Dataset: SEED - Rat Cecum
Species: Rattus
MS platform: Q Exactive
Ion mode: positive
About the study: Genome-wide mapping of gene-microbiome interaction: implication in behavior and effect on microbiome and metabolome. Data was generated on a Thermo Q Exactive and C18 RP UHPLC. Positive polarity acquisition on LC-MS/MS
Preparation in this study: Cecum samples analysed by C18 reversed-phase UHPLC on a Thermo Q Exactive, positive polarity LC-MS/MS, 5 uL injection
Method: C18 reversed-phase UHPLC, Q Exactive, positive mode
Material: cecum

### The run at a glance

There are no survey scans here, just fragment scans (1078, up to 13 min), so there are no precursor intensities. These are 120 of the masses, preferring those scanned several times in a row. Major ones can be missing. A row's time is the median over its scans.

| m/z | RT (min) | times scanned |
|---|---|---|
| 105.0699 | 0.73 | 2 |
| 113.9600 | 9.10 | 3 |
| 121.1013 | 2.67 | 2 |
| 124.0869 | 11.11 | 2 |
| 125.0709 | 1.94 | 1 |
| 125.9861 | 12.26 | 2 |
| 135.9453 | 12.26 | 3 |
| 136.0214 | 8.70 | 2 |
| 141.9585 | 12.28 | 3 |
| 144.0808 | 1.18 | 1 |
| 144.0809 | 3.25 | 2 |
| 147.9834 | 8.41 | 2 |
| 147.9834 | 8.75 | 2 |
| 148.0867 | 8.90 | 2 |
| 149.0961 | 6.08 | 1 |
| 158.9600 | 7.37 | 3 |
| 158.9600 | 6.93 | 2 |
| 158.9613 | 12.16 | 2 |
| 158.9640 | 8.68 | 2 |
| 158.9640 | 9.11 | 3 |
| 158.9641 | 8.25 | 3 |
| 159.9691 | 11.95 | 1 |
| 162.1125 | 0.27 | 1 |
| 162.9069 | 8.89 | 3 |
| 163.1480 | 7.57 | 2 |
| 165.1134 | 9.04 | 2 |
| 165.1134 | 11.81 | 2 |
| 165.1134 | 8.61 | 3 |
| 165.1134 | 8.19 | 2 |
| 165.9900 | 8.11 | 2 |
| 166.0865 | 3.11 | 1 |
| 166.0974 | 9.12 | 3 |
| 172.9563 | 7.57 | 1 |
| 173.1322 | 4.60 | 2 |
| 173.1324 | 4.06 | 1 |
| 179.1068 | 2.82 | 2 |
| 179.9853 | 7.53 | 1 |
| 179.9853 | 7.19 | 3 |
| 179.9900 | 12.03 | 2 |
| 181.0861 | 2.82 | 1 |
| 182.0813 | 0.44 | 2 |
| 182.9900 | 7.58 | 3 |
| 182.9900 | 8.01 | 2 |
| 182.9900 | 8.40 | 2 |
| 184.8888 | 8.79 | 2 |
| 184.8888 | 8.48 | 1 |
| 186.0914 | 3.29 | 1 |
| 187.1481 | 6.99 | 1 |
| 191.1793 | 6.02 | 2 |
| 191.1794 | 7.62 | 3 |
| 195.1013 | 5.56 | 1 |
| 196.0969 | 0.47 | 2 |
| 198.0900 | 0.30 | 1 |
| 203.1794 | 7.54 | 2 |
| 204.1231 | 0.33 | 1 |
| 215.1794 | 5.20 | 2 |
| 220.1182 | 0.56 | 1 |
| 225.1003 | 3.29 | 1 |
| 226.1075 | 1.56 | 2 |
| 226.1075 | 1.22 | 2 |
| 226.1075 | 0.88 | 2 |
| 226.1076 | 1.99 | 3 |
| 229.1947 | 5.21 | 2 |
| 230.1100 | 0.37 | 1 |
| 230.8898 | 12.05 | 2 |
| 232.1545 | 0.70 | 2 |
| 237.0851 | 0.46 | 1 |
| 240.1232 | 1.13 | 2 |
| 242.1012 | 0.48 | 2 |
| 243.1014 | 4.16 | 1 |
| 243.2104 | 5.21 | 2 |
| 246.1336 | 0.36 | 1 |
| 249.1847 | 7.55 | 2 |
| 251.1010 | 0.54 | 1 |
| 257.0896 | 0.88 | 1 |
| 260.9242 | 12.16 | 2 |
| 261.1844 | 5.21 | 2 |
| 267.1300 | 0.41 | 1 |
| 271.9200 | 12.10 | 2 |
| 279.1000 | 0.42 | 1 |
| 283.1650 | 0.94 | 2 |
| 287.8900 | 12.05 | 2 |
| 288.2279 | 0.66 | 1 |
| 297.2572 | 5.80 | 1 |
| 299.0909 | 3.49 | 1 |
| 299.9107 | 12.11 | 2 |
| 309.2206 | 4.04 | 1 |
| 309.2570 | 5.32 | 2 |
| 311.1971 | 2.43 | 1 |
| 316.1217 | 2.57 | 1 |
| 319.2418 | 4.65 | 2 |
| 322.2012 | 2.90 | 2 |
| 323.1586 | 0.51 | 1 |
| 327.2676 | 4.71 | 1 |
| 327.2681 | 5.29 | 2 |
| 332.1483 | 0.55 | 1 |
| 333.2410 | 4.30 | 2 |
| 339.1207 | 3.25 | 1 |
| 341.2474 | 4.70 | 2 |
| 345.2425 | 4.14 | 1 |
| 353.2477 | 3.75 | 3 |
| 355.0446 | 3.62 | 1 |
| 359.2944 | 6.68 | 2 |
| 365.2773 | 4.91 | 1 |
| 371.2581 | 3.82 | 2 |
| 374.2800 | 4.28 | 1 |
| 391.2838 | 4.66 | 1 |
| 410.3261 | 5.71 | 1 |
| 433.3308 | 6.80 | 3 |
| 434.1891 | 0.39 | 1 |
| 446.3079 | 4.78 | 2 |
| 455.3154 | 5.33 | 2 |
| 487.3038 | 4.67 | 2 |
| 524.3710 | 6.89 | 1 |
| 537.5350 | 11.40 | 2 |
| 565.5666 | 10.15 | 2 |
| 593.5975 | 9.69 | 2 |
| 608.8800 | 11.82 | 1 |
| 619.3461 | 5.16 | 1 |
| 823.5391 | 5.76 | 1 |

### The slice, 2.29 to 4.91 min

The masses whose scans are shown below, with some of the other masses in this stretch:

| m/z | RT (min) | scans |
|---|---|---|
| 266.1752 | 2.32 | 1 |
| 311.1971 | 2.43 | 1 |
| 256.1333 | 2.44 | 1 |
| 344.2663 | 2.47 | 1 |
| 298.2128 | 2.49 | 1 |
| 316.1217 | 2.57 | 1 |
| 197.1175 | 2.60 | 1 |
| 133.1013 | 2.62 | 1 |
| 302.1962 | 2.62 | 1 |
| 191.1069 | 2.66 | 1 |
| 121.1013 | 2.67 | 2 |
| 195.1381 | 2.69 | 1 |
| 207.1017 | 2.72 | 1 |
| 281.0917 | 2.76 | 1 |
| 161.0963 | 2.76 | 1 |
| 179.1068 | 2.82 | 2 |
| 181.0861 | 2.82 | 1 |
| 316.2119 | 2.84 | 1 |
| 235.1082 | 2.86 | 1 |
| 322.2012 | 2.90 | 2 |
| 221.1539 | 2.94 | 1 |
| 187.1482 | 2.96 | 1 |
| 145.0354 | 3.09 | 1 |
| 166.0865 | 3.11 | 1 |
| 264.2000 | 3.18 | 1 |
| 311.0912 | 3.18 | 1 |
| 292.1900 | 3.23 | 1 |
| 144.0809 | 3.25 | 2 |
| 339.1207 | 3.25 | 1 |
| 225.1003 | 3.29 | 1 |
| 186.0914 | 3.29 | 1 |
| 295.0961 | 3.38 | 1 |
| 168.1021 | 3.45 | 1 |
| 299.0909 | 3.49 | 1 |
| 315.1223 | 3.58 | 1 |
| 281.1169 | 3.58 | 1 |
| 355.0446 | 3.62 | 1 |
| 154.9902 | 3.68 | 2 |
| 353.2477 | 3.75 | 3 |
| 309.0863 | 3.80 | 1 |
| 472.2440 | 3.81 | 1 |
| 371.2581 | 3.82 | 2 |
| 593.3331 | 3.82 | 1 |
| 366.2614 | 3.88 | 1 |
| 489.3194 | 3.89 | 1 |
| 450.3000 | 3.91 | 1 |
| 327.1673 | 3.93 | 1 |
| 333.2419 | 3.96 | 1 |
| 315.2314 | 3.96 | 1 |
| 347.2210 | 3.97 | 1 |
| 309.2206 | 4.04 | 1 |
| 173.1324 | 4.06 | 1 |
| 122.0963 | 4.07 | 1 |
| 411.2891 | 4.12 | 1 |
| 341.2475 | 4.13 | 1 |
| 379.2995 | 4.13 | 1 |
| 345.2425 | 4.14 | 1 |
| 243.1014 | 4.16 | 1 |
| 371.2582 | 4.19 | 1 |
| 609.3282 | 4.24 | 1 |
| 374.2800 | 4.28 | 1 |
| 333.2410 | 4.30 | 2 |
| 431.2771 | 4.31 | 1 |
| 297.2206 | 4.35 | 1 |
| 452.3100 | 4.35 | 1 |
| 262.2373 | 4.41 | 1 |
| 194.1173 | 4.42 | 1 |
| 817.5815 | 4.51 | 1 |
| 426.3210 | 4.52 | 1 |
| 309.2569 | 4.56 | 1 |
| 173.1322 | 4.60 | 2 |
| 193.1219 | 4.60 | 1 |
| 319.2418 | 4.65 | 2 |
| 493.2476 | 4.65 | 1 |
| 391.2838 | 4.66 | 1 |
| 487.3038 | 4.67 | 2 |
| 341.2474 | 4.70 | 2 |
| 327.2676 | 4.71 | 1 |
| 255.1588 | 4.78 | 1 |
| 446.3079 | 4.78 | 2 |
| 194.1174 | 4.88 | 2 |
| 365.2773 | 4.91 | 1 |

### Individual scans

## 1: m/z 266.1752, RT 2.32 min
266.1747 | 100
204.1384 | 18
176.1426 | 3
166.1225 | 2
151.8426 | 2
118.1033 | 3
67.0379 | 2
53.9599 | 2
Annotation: The ion is C15H24NO3+.
Peaks:
m/z 266.1747 C15H24NO3+ precursor
m/z 204.1384 C13H18NO+ loss of C2H6O2
m/z 176.1426 C12H18N+ loss of C3H6O3
m/z 166.1225 C10H16NO+

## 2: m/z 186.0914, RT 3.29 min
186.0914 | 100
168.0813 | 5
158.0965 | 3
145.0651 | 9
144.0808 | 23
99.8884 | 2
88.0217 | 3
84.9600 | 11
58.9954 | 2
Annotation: The ion is C12H12NO+.
Peaks:
m/z 186.0914 C12H12NO+ precursor
m/z 168.0813 C12H10N+ loss of H2O
m/z 158.0965 C11H12N+ loss of CO
m/z 145.0651 C10H9O+ loss of C2H3N
m/z 144.0808 C10H10N+ loss of C2H2O

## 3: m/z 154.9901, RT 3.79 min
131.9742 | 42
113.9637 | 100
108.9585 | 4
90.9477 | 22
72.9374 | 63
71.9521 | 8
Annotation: Likely inorganic or metal-containing ion.

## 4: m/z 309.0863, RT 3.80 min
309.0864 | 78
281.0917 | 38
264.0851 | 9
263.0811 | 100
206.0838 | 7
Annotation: [M+H]+ of C17H12N2O4, probably Flazin, O=C(O)c1cc2c([nH]c3ccccc32)c(-c2ccc(CO)o2)n1.
Structure candidates for C17H12N2O4 [M+H]+, most likely first:
Flazin, O=C(O)c1cc2c([nH]c3ccccc32)c(-c2ccc(CO)o2)n1, p=0.75
something else, p=0.25
Peaks:
m/z 309.0864 C17H13N2O4+ precursor
m/z 281.0917 C16H13N2O3+ loss of CO
m/z 263.0811 C16H11N2O2+ loss of CH2O2

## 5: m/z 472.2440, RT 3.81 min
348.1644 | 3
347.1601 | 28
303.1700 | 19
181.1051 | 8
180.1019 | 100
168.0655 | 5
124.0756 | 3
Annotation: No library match. Ranked ion formulas (unconfirmed): C25H34N3O6+ 0.46.

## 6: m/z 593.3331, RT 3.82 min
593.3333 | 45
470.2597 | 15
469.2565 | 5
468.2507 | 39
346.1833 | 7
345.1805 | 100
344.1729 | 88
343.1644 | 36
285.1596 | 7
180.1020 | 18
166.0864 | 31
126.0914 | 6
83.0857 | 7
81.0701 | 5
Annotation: Tentatively Urobilinogen, CCC1=C(C)C(Cc2[nH]c(Cc3[nH]c(CC4NC(=O)C(C)=C4CC)c(C)c3CCC(=O)O)c(CCC(=O)O)c2C)NC1=O (C33H44N4O6, [M+H]+). Class: Tetrapyrroles and derivatives.
Structure candidates for C33H44N4O6 [M+H]+, most likely first:
Urobilinogen, CCC1=C(C)C(Cc2[nH]c(Cc3[nH]c(CC4NC(=O)C(C)=C4CC)c(C)c3CCC(=O)O)c(CCC(=O)O)c2C)NC1=O, p=0.52
something else, p=0.48
Peaks:
m/z 593.3333 C33H45N4O6+ precursor
m/z 345.1805 C19H25N2O4+
m/z 344.1729 C19H24N2O4+•
m/z 343.1644 C19H23N2O4+
m/z 285.1596 C17H21N2O2+
m/z 180.1020 C10H14NO2+
m/z 166.0864 C9H12NO2+
m/z 126.0914 C7H12NO+
m/z 83.0857 C6H11+
m/z 81.0701 C6H9+

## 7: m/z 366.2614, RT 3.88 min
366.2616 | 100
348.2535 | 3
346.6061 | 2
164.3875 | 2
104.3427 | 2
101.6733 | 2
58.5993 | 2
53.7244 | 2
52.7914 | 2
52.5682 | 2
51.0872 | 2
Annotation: Best ion formula, uncertain: C19H37NNaO4+. A better scan would help confirm this.

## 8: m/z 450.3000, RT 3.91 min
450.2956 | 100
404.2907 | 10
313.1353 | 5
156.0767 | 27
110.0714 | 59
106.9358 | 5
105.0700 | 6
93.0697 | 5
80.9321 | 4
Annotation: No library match. No confident formula. Fragments with one fitting formula: 156.0767 C6H10N3O2+, 110.0714 C5H8N3+, 105.0700 C8H9+, 93.0697 C7H9+. Often a marker: 110.0714 (histidine immonium); isomers are possible.

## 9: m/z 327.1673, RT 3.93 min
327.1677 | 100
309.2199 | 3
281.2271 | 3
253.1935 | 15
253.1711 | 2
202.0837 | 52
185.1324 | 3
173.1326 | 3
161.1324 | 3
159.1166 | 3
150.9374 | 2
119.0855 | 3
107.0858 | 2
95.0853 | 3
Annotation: Ion C17H24N2NaO3+, likely [M+Na]+ of C17H24N2O3; structure open. A better scan would help confirm this.
Peaks:
m/z 327.1677 C17H24N2NaO3+ precursor
m/z 202.0837 C10H13NNaO2+
m/z 185.1324 C14H17+
m/z 173.1326 C13H17+
m/z 161.1324 C12H17+
m/z 159.1166 C12H15+
m/z 119.0855 C9H11+
m/z 107.0858 C8H11+
m/z 95.0853 C7H11+

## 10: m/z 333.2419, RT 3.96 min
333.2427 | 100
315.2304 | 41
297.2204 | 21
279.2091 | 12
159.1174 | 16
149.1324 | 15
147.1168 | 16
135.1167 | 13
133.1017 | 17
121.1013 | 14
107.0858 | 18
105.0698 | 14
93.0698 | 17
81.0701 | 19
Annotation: Ion C21H33O3+, likely [M+H]+ of C21H32O3; structure open. Class: Steroids and steroid derivatives.
Peaks:
m/z 333.2427 C21H33O3+ precursor
m/z 297.2204 C21H29O+ loss of 2 H2O
m/z 159.1174 C12H15+
m/z 149.1324 C11H17+
m/z 147.1168 C11H15+
m/z 135.1167 C10H15+
m/z 133.1017 C10H13+
m/z 121.1013 C9H13+
m/z 107.0858 C8H11+
m/z 105.0698 C8H9+
m/z 93.0698 C7H9+
m/z 81.0701 C6H9+

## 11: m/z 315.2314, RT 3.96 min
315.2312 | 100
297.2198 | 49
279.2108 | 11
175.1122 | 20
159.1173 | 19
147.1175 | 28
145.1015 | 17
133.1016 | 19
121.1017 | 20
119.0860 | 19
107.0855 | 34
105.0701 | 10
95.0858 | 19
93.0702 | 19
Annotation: Elutes with scan 10, and together they fit one molecule, C21H32O3, as [M+H]+ there and [M+H-H2O]+ here. So this ion is probably C21H31O2+.
Peaks:
m/z 315.2312 C21H31O2+ precursor
m/z 279.2108 C21H27+ loss of 2 H2O
m/z 175.1122 C12H15O+
m/z 159.1173 C12H15+
m/z 147.1175 C11H15+
m/z 145.1015 C11H13+
m/z 133.1016 C10H13+
m/z 121.1017 C9H13+
m/z 119.0860 C9H11+
m/z 107.0855 C8H11+
m/z 105.0701 C8H9+
m/z 95.0858 C7H11+
m/z 93.0702 C7H9+

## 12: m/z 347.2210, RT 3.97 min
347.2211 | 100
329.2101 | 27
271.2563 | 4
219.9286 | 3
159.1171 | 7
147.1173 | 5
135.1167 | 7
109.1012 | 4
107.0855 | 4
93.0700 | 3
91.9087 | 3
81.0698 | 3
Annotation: Tentatively CC12CC(C=O)C(=O)C(O)=C1CCC1C2CCC2(C)C1CCC2(C)O (C21H30O4, [M+H]+).
Structure candidates for C21H30O4 [M+H]+, most likely first:
CC12CC(C=O)C(=O)C(O)=C1CCC1C2CCC2(C)C1CCC2(C)O, p=0.58
CC12CCC(O)CC1=CCC1C2CCC2(C)C3C4COC12OC3CO4, p=0.04
something else, p=0.38
Peaks:
m/z 347.2211 C21H31O4+ precursor
m/z 329.2101 C21H29O3+ loss of H2O
m/z 159.1171 C12H15+
m/z 147.1173 C11H15+
m/z 135.1167 C10H15+
m/z 109.1012 C8H13+
m/z 107.0855 C8H11+
m/z 93.0700 C7H9+
m/z 81.0698 C6H9+

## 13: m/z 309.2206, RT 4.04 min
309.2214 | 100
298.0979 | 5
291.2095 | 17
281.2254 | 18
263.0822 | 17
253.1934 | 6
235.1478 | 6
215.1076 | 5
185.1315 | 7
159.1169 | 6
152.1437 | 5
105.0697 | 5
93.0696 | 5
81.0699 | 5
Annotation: Best ion formula, uncertain: C22H29O+.
Peaks:
m/z 309.2214 C22H29O+ precursor
m/z 291.2095 C22H27+ loss of H2O
m/z 281.2254 C21H29+ loss of CO
m/z 235.1478 C18H19+ loss of C4H10O
m/z 185.1315 C14H17+
m/z 159.1169 C12H15+
m/z 105.0697 C8H9+
m/z 93.0696 C7H9+
m/z 81.0699 C6H9+

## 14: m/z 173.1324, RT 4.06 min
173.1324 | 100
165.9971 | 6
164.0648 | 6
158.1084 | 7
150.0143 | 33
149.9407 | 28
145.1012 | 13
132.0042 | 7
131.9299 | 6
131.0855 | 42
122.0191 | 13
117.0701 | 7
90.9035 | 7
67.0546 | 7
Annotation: The ion is C13H17+.

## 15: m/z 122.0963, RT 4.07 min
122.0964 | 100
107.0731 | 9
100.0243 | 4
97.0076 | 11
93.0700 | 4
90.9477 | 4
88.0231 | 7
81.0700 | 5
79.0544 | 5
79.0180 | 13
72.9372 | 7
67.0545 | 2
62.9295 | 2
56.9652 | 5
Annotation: The ion is C8H12N+.

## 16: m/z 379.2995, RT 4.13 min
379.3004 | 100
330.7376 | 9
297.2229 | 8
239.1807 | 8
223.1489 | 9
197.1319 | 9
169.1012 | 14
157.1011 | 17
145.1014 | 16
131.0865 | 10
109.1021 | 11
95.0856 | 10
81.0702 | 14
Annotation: Best ion formula, uncertain: C27H39O+.
Structure candidates, most likely first:
C=C1c2ccccc2C(=C)C(C(C)CCC2CCCCC2)C1CC(C)C(C)=O as [M+H]+, p=0.09
C=C=CC=CC(CC)C1=CCC2C3CC=C4CC(O)CCC4(C)C3CCC12C as [M+H]+, p=0.06
diosgenin, CC1CCC2(OC1)OC1CC3C4CC=C5CC(O)CCC5(C)C4CCC3(C)C1C2C as [M+H-2H2O]+, p=0.05
something else, p=0.80
Peaks:
m/z 379.3004 C27H39O+ precursor
m/z 223.1489 C17H19+
m/z 197.1319 C15H17+
m/z 169.1012 C13H13+
m/z 157.1011 C12H13+
m/z 145.1014 C11H13+
m/z 131.0865 C10H11+
m/z 109.1021 C8H13+
m/z 95.0856 C7H11+
m/z 81.0702 C6H9+

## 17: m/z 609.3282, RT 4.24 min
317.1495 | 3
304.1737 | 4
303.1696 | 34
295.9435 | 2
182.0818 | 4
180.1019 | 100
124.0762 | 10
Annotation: Best ion formula, uncertain: C33H45N4O7+. Class: Tetrapyrroles and derivatives.
Peaks:
m/z 303.1696 C17H23N2O3+
m/z 180.1019 C10H14NO2+
m/z 124.0762 C7H10NO+

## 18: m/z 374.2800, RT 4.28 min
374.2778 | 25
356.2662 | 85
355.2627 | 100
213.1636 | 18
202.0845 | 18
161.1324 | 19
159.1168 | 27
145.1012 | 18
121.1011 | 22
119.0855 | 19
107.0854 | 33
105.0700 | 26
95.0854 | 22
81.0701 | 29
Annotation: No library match. No confident formula. Fragments with one fitting formula: 161.1324 C12H17+, 159.1168 C12H15+, 145.1012 C11H13+, 121.1011 C9H13+, 119.0855 C9H11+, 107.0854 C8H11+, 105.0700 C8H9+, 95.0854 C7H11+, 81.0701 C6H9+.

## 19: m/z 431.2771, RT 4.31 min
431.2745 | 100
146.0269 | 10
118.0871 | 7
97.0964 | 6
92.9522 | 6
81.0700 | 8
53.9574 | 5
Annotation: Best ion formula, uncertain: C24H40NaO5+. A better scan would help confirm this.

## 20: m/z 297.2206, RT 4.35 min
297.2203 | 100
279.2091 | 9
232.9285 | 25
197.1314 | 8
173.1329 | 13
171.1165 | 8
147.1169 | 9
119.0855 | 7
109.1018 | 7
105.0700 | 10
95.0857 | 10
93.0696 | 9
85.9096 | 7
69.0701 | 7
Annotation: The ion is C21H29O+.
Structure candidates, most likely first:
Alfaxalone, CC(=O)C1CCC2C3CCC4CC(O)CCC4(C)C3C(=O)CC12C as [M+H-2H2O]+, p=0.09
CC(=O)C1CCC2C3=CC=C4C=CCCC4(C)C3CCC12C as [M+H]+, p=0.06
16-Dehydropregnenolone, CC(=O)C1=CCC2C3CC=C4CC(O)CCC4(C)C3CCC12C as [M+H-H2O]+, p=0.05
C=C=C1CCC2C(=CC=C3CC(O)CCC3=C)CCCC12C as [M+H]+, p=0.05
something else, p=0.75
Peaks:
m/z 297.2203 C21H29O+ precursor
m/z 173.1329 C13H17+
m/z 171.1165 C13H15+
m/z 147.1169 C11H15+
m/z 119.0855 C9H11+
m/z 109.1018 C8H13+
m/z 105.0700 C8H9+
m/z 95.0857 C7H11+
m/z 93.0696 C7H9+
m/z 69.0701 C5H9+

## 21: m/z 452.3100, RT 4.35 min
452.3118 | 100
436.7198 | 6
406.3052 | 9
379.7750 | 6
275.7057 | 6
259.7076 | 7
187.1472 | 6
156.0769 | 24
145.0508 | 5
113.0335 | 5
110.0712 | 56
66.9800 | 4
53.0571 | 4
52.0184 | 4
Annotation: Ion C24H42N3O5+, likely [M+H]+ of C24H41N3O5; structure open. Class: Carboxylic acids and derivatives. A better scan would help confirm this.
Structure candidates for C24H41N3O5 [M+H]+, most likely first:
O=C(O)CCCCCCCCCCCCCCCCC(=O)NC(Cc1cnc[nH]1)C(=O)O (in silico), p=0.10
O=C(CCCCCCCC1OC1CCCCCCCCO)NC(Cc1cnc[nH]1)C(=O)O (in silico), p=0.03
something else, p=0.87
Peaks:
m/z 452.3118 C24H42N3O5+ precursor
m/z 406.3052 C23H40N3O3+ loss of CH2O2
m/z 187.1472 C14H19+
m/z 156.0769 C6H10N3O2+
m/z 110.0712 C5H8N3+
m/z 52.0184 C3H2N+

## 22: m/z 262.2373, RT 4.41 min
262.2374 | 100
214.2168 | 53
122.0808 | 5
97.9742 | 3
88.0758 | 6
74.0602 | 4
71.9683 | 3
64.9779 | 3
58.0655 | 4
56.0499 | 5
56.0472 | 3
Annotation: [M+H]+ of C14H31NO3; a weak lead is N,N-bis(2-hydroxyethyl)decan-1-amine oxide, CCCCCCCCCC[N+]([O-])(CCO)CCO or something close to it.
Peaks:
m/z 262.2374 C14H32NO3+ precursor
m/z 214.2168 C13H28NO+ loss of CH4O2
m/z 122.0808 C4H12NO3+
m/z 88.0758 C4H10NO+
m/z 74.0602 C3H8NO+
m/z 58.0655 C3H8N+
m/z 56.0499 C3H6N+

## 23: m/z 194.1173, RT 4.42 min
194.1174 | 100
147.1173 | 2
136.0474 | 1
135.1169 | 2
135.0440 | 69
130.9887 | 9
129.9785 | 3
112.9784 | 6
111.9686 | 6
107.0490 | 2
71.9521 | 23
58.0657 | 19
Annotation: Ion C11H16NO2+, likely [M]+ of C11H16NO2; structure open.
Structure candidates for C11H16NO2 [M]+, most likely first:
(4-carboxyphenyl)methyl-trimethylazanium, C[N+](C)(C)Cc1ccc(C(=O)O)cc1, p=0.48
(3-carboxyphenyl)methyl-trimethylazanium, C[N+](C)(C)Cc1cccc(C(=O)O)c1, p=0.03
something else, p=0.49
Peaks:
m/z 194.1174 C11H16NO2+ precursor
m/z 135.0440 C8H7O2+ loss of C3H9N
m/z 58.0657 C3H8N+

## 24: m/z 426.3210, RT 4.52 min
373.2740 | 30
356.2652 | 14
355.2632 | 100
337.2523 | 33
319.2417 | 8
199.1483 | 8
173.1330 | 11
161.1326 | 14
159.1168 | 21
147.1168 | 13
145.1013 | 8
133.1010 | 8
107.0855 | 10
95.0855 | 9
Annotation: [M+NH4]+ of C24H40O5, probably Muricholic acid, CC(CCC(=O)O)C1CCC2C3C(O)C(O)C4CC(O)CCC4(C)C3CCC12C. Class: Steroids and steroid derivatives.
Structure candidates for C24H40O5 [M+NH4]+, most likely first:
Muricholic acid, CC(CCC(=O)O)C1CCC2C3C(O)C(O)C4CC(O)CCC4(C)C3CCC12C, p=0.73
CC(CCC(=O)O)C1CCC2C3C(O)CC4CC(O)CCC4(C)C3C(O)CC12C, p=0.05
something else, p=0.22
Peaks:
m/z 373.2740 C24H37O3+ loss of 2 H2O + NH3
m/z 355.2632 C24H35O2+
m/z 337.2523 C24H33O+
m/z 199.1483 C15H19+
m/z 173.1330 C13H17+
m/z 161.1326 C12H17+
m/z 159.1168 C12H15+
m/z 147.1168 C11H15+
m/z 145.1013 C11H13+
m/z 133.1010 C10H13+
m/z 107.0855 C8H11+
m/z 95.0855 C7H11+

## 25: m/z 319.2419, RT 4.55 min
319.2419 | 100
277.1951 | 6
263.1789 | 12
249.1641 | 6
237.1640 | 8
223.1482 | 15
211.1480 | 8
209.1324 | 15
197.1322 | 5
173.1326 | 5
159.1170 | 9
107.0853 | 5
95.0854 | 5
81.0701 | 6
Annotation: Best ion formula, uncertain: C24H31+.
Peaks:
m/z 319.2419 C24H31+ precursor
m/z 277.1951 C21H25+ loss of C3H6
m/z 263.1789 C20H23+ loss of C4H8
m/z 249.1641 C19H21+ loss of C5H10
m/z 237.1640 C18H21+ loss of C6H10
m/z 223.1482 C17H19+ loss of C7H12
m/z 211.1480 C16H19+
m/z 209.1324 C16H17+
m/z 197.1322 C15H17+
m/z 173.1326 C13H17+
m/z 159.1170 C12H15+
m/z 107.0853 C8H11+
m/z 95.0854 C7H11+
m/z 81.0701 C6H9+

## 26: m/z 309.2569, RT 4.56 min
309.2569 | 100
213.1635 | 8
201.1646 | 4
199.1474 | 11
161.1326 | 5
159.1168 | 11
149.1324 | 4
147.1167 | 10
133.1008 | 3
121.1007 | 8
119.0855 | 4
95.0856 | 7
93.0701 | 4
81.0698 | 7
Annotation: Best ion formula, uncertain: C23H33+. Another ion of the same compound would help confirm this.
Peaks:
m/z 309.2569 C23H33+ precursor
m/z 213.1635 C16H21+ loss of C7H12
m/z 201.1646 C15H21+
m/z 199.1474 C15H19+
m/z 161.1326 C12H17+
m/z 159.1168 C12H15+
m/z 149.1324 C11H17+
m/z 147.1167 C11H15+
m/z 133.1008 C10H13+
m/z 121.1007 C9H13+
m/z 119.0855 C9H11+
m/z 95.0856 C7H11+
m/z 93.0701 C7H9+
m/z 81.0698 C6H9+

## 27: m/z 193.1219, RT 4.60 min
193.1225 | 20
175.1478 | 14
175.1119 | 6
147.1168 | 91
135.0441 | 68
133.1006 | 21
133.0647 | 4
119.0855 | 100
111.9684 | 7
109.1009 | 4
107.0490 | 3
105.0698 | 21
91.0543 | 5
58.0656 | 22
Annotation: Ion C12H17O2+, likely [M+H]+ of C12H16O2; structure open.
Peaks:
m/z 193.1225 C12H17O2+ precursor
m/z 175.1119 C12H15O+ loss of H2O
m/z 147.1168 C11H15+ loss of CH2O2
m/z 135.0441 C8H7O2+ loss of C4H10
m/z 133.1006 C10H13+ loss of C2H4O2
m/z 133.0647 C9H9O+ loss of C3H8O
m/z 119.0855 C9H11+ loss of C3H6O2
m/z 105.0698 C8H9+ loss of C4H8O2
m/z 91.0543 C7H7+

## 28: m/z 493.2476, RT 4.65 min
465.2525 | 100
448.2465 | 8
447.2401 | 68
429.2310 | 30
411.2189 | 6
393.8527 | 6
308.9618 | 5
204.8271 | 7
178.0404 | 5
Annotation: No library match. No confident formula. Precursor loses CO to 465.2525, CH2O2 + H2O to 429.2310.

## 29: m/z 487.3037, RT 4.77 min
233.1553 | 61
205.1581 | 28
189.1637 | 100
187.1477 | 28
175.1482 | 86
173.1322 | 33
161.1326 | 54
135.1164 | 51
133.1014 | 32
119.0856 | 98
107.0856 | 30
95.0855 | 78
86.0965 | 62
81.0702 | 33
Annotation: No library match. No confident formula. Fragments with one fitting formula: 173.1322 C13H17+, 161.1326 C12H17+, 135.1164 C10H15+, 133.1014 C10H13+, 119.0856 C9H11+, 107.0856 C8H11+, 95.0855 C7H11+, 86.0965 C5H12N+, 81.0702 C6H9+. Often a marker: 86.0965 (leucine or isoleucine immonium); isomers are possible.

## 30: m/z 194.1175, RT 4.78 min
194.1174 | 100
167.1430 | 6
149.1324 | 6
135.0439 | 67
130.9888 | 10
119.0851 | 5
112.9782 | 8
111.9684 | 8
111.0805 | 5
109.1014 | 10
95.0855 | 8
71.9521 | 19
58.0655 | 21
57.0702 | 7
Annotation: Ion C11H16NO2+, likely [M]+ of C11H16NO2; structure open.
Structure candidates for C11H16NO2 [M]+, most likely first:
(4-carboxyphenyl)methyl-trimethylazanium, C[N+](C)(C)Cc1ccc(C(=O)O)cc1, p=0.48
(3-carboxyphenyl)methyl-trimethylazanium, C[N+](C)(C)Cc1cccc(C(=O)O)c1, p=0.03
something else, p=0.49
Peaks:
m/z 194.1174 C11H16NO2+ precursor
m/z 135.0439 C8H7O2+ loss of C3H9N
m/z 119.0851 C9H11+ loss of C2H5NO2
m/z 111.0805 C7H11O+ loss of C4H5NO
m/z 109.1014 C8H13+ loss of C3H3NO2
m/z 95.0855 C7H11+ loss of C4H5NO2
m/z 58.0655 C3H8N+
m/z 57.0702 C4H9+

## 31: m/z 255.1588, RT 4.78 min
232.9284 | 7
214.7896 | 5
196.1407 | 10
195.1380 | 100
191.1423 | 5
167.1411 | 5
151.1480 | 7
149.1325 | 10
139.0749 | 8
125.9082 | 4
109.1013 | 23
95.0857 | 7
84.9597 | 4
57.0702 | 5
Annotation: Ion C14H23O4+, likely [M+H]+ of C14H22O4; structure open.
Peaks:
m/z 195.1380 C12H19O2+ loss of C2H4O2
m/z 191.1423 C13H19O+ loss of CH2O2 + H2O
m/z 151.1480 C11H19+
m/z 149.1325 C11H17+
m/z 139.0749 C8H11O2+
m/z 109.1013 C8H13+
m/z 95.0857 C7H11+
m/z 57.0702 C4H9+

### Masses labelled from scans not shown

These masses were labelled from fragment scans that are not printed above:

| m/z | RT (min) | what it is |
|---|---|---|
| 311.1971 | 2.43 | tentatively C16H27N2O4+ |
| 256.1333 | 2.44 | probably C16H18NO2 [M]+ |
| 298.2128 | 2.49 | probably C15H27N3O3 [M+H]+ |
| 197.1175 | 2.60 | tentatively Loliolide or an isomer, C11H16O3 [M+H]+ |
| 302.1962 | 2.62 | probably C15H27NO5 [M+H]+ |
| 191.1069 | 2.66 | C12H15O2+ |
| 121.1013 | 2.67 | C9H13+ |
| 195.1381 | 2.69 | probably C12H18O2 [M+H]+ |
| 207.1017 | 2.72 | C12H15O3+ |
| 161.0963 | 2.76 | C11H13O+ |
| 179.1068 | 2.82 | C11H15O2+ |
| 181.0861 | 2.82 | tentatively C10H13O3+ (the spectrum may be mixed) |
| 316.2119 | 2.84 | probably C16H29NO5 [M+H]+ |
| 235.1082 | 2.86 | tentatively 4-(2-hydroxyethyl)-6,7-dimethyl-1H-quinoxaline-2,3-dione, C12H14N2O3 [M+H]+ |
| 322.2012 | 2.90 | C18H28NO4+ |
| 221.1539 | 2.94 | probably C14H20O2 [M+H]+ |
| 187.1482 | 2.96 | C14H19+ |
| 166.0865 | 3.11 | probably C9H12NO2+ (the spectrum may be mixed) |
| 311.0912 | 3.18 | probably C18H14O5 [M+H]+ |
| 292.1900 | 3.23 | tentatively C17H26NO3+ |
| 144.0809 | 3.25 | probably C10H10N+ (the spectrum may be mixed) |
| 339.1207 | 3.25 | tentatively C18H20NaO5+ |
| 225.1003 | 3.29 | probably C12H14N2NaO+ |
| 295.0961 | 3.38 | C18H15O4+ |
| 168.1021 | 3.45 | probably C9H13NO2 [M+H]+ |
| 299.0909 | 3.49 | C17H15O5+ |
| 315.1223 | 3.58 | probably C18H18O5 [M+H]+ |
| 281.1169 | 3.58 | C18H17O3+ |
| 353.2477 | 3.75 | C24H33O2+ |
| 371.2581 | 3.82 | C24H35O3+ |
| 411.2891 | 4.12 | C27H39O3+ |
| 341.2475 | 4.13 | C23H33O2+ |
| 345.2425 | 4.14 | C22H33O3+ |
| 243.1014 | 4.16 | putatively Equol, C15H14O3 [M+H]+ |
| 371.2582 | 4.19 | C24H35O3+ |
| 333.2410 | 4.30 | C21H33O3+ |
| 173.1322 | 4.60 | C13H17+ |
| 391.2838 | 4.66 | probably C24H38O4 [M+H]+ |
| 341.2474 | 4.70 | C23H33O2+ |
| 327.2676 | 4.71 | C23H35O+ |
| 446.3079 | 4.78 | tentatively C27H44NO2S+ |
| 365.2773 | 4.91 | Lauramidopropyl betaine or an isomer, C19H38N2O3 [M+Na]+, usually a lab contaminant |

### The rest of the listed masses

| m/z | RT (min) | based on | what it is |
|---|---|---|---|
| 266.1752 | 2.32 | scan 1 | C15H24NO3+ |
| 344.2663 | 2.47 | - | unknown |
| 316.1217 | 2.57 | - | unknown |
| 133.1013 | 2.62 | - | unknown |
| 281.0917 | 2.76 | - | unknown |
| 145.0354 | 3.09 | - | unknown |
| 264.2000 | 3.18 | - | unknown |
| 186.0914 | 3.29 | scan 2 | C12H12NO+ |
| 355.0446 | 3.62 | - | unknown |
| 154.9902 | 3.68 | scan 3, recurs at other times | probably an inorganic or metal-containing ion (perhaps background, or a peak's tail) |
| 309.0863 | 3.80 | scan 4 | likely Flazin, C17H12N2O4 [M+H]+ |
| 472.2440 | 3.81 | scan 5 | unknown |
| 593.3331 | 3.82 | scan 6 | tentatively Urobilinogen, C33H44N4O6 [M+H]+ |
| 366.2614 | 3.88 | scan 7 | tentatively C19H37NNaO4+ |
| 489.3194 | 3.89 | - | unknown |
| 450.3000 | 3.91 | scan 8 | unknown |
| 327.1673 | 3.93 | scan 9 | probably C17H24N2O3 [M+Na]+ |
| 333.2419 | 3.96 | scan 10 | probably C21H32O3 [M+H]+ |
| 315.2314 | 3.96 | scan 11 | C21H31O2+ |
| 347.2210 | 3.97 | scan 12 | tentatively CC12CC(C=O)C(=O)C(O)=C1CCC1C2CCC2(C)C1CCC2(C)O, C21H30O4 [M+H]+ |
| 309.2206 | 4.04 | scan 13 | tentatively C22H29O+ |
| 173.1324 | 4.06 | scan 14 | probably C13H17+ |
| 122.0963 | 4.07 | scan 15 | probably C8H12N+ |
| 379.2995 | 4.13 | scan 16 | tentatively C27H39O+ |
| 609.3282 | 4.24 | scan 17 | tentatively C33H45N4O7+ |
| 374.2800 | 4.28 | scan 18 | unknown |
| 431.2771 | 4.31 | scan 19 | tentatively C24H40NaO5+ |
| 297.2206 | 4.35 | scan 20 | C21H29O+ |
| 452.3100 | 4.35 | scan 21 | probably C24H41N3O5 [M+H]+ |
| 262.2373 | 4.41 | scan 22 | tentatively N,N-bis(2-hydroxyethyl)decan-1-amine oxide or an isomer, C14H31NO3 [M+H]+, usually a lab contaminant |
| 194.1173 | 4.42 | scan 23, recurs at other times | probably C11H16NO2 [M]+ (perhaps background, or a peak's tail) |
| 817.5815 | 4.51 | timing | probably [2M+H]+ of the molecule that gives 426.3210 (likely Muricholic acid) |
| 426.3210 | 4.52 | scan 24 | likely Muricholic acid, C24H40O5 [M+NH4]+ |
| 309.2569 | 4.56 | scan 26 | tentatively C23H33+ |
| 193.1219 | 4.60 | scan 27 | probably C12H16O2 [M+H]+ |
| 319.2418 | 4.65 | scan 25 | tentatively C24H31+ |
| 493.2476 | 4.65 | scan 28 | unknown |
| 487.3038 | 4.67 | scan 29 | unknown |
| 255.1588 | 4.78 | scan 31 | probably C14H22O4 [M+H]+ |
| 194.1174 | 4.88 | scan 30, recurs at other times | probably C11H16NO2 [M]+ (perhaps background, or a peak's tail) |

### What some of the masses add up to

- At 4.52 min, 2 masses probably come from one molecule, likely Muricholic acid (C24H40O5): 426.3210 [M+NH4]+ and 817.5815 [2M+H]+.